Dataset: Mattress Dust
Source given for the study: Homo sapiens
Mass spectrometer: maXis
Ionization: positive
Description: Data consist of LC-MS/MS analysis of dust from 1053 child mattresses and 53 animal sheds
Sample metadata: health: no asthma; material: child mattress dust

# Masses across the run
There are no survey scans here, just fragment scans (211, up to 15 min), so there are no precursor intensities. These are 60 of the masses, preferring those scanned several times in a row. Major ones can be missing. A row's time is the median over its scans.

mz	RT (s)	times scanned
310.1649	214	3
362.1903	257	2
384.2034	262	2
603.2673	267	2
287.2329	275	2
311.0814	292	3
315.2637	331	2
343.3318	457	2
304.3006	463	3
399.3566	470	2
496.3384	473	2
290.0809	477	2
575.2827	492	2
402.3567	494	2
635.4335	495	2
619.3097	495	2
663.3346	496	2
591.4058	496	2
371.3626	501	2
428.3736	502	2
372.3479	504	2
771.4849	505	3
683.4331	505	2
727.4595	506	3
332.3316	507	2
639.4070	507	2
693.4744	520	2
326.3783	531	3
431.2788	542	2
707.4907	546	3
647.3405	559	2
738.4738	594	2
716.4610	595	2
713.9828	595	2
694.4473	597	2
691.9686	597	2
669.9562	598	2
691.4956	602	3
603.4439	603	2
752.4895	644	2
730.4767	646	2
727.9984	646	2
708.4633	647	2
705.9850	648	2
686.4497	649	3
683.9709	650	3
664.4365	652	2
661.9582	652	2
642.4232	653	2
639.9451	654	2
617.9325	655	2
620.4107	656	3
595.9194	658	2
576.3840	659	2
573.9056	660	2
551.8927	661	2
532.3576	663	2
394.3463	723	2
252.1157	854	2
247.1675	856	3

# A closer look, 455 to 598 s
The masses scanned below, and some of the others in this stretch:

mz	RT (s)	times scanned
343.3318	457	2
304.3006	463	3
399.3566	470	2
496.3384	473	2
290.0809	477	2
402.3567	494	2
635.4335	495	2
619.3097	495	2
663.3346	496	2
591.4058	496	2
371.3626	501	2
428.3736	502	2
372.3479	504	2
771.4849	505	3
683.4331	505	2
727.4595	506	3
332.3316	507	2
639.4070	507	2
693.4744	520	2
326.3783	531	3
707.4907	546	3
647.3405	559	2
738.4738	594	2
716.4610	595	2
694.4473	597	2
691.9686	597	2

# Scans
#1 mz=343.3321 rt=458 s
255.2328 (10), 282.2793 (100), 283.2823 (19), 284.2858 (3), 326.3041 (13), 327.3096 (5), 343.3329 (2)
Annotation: C20H43N2O2+; most likely C20H42N2O2 as [M+H]+. No structure assigned.
Peak formulas, by exact mass: 343.3329 C20H43N2O2+ precursor; 326.3041 C20H40NO2+; 282.2793 C18H36NO+; 255.2328 C16H31O2+

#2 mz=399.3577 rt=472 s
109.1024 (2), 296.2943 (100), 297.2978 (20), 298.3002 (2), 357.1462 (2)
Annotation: Likely pendecamaine, CCCCCCCCCCCCCCCC(=O)NCCC[N+](C)(C)CC(=O)[O-] or a close isomer (C23H46N2O3, [M+H]+). Class: Carboxylic acids and derivatives.
Peak formulas, by exact mass: 296.2943 C19H38NO+

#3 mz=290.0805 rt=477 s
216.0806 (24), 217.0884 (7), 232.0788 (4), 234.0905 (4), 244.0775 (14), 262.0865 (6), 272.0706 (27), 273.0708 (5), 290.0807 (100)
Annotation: C18H12NO3+; most likely C18H11NO3 as [M+H]+. No structure assigned.
Candidates for C18H11NO3 [M+H]+, with the chance of each: 2-(3-Hydroxyquinolin-2-yl)indene-1,3-dione, O=C1c2ccccc2C(=O)C1c1nc2ccccc2cc1O 0.12; 3-hydroxy-4-[(Z)-indol-3-ylidenemethyl]isochromen-1-one, O=c1oc(O)c(C=C2C=Nc3ccccc32)c2ccccc12 0.04; something else 0.84
Peak formulas, by exact mass: 290.0807 C18H12NO3+ precursor; 272.0706 C18H10NO2+; 262.0865 C17H12NO2+; 244.0775 C17H10NO+; 234.0905 C16H12NO+; 216.0806 C16H10N+

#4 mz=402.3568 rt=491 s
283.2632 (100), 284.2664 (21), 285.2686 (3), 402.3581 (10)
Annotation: Likely 2-hexadecanoyloxyethyl-bis(2-hydroxyethyl)-methylazanium, CCCCCCCCCCCCCCCC(=O)OCC[N+](C)(CCO)CCO or a close isomer (C23H48NO4, [M]+).
Peak formulas, by exact mass: 402.3581 C23H48NO4+ precursor; 283.2632 C18H35O2+

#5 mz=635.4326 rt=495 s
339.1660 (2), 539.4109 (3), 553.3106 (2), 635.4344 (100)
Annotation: C31H64NaO11+; most likely C31H64O11 as [M+Na]+. No structure assigned. Class: Organooxygen compounds. Another ion of the same compound would help confirm this.
Peak formulas, by exact mass: 635.4344 C31H64NaO11+ precursor; 539.4109 C28H59O9+; 339.1660 C14H27O9+

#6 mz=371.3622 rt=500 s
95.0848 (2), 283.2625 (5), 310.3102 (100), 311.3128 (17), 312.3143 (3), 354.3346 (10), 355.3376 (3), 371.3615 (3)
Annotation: C22H47N2O2+; most likely C22H46N2O2 as [M+H]+. No structure assigned.
Peak formulas, by exact mass: 371.3615 C22H47N2O2+ precursor; 354.3346 C22H44NO2+; 310.3102 C20H40NO+; 283.2625 C18H35O2+

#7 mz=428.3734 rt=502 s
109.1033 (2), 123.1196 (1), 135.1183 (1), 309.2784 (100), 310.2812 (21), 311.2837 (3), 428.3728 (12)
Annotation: Tentatively CCCCCCCCC=CCCCCCCCC(=O)OCC[N+](C)(CCO)CCO or a related isomer (C25H50NO4, [M]+).
Peak formulas, by exact mass: 428.3728 C25H50NO4+ precursor; 309.2784 C20H37O2+

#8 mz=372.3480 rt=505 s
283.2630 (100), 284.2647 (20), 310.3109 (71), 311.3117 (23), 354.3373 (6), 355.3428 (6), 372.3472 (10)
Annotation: C22H46NO3+; most likely C22H45NO3 as [M+H]+. No structure assigned.
Candidates for C22H46NO3 [M]+, with the chance of each: 2-hexadecanoyloxyethyl-(2-hydroxyethyl)-dimethylazanium, CCCCCCCCCCCCCCCC(=O)OCC[N+](C)(C)CCO 0.11; something else 0.89
Peak formulas, by exact mass: 372.3472 C22H46NO3+ precursor; 354.3373 C22H44NO2+; 310.3109 C20H40NO+; 283.2630 C18H35O2+

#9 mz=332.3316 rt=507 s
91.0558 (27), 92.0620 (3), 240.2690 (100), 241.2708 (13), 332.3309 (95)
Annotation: [M]+ of C23H42N: Benzyl-dimethyl-tetradecylammonium, CCCCCCCCCCCCCC[N+](C)(C)Cc1ccccc1, or an isomer much like it. Class: Benzene and substituted derivatives.
Peak formulas, by exact mass: 332.3309 C23H42N+ precursor; 240.2690 C16H34N+; 91.0558 C7H7+

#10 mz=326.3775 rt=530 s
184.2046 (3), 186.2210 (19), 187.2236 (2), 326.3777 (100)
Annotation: [M]+ of C22H48N: Didecyl-dimethylammonium, CCCCCCCCCC[N+](C)(C)CCCCCCCCCC, or an isomer much like it. Class: Organonitrogen compounds.
Peak formulas, by exact mass: 326.3777 C22H48N+ precursor; 186.2210 C12H28N+; 184.2046 C12H26N+

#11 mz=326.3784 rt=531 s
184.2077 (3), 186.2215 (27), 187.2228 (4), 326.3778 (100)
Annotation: [M]+ of C22H48N: Didecyl-dimethylammonium, CCCCCCCCCC[N+](C)(C)CCCCCCCCCC, or an isomer much like it. Class: Organonitrogen compounds.
Peak formulas, by exact mass: 326.3778 C22H48N+ precursor; 186.2215 C12H28N+; 184.2077 C12H26N+

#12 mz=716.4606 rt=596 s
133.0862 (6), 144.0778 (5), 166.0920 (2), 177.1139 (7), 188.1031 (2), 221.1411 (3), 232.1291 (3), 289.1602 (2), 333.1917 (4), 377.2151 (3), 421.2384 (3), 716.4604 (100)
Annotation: Best ion formula, uncertain: C34H70NO12S+. This scan alone may not settle the call.
Peak formulas, by exact mass: 716.4604 C34H70NO12S+ precursor; 421.2384 C20H37O9+

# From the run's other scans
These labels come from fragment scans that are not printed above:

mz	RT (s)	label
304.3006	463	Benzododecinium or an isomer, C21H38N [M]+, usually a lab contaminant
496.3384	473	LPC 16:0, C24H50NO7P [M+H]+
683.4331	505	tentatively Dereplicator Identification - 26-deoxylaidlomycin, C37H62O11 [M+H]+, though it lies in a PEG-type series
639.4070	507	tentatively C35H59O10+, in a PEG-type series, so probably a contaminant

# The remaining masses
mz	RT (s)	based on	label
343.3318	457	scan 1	probably C20H42N2O2 [M+H]+
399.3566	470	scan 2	likely pendecamaine or an isomer, C23H46N2O3 [M+H]+, usually a lab contaminant
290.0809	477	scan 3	probably C18H11NO3 [M+H]+
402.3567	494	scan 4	likely 2-hexadecanoyloxyethyl-bis(2-hydroxyethyl)-methylazanium or an isomer, C23H48NO4 [M]+, usually a lab contaminant
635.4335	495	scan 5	probably C31H64O11 [M+Na]+
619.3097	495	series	likely a PEG-type polymer or detergent, one of a series 44.026 Da apart in neutral mass
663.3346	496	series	likely a PEG-type polymer or detergent, one of a series 44.026 Da apart in neutral mass
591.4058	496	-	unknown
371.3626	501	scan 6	probably C22H46N2O2 [M+H]+
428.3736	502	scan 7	tentatively CCCCCCCCC=CCCCCCCCC(=O)OCC[N+](C)(CCO)CCO or an isomer, C25H50NO4 [M]+, usually a lab contaminant
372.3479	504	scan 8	probably C22H45NO3 [M+H]+
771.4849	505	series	likely a PEG-type polymer or detergent, one of a series 44.026 Da apart in neutral mass
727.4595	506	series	likely a PEG-type polymer or detergent, one of a series 44.026 Da apart in neutral mass
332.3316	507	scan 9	Benzyl-dimethyl-tetradecylammonium or an isomer, C23H42N [M]+, usually a lab contaminant
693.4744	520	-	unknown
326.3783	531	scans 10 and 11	Didecyl-dimethylammonium or an isomer, C22H48N [M]+, usually a lab contaminant
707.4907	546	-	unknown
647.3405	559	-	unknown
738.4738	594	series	likely a PEG-type polymer or detergent, one of a series 44.026 Da apart in neutral mass
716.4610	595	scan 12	tentatively C34H70NO12S+, in a PEG-type series, so probably a contaminant
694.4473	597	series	likely a PEG-type polymer or detergent, one of a series 44.026 Da apart in neutral mass
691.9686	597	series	likely a PEG-type polymer or detergent, one of a series 44.026 Da apart in neutral mass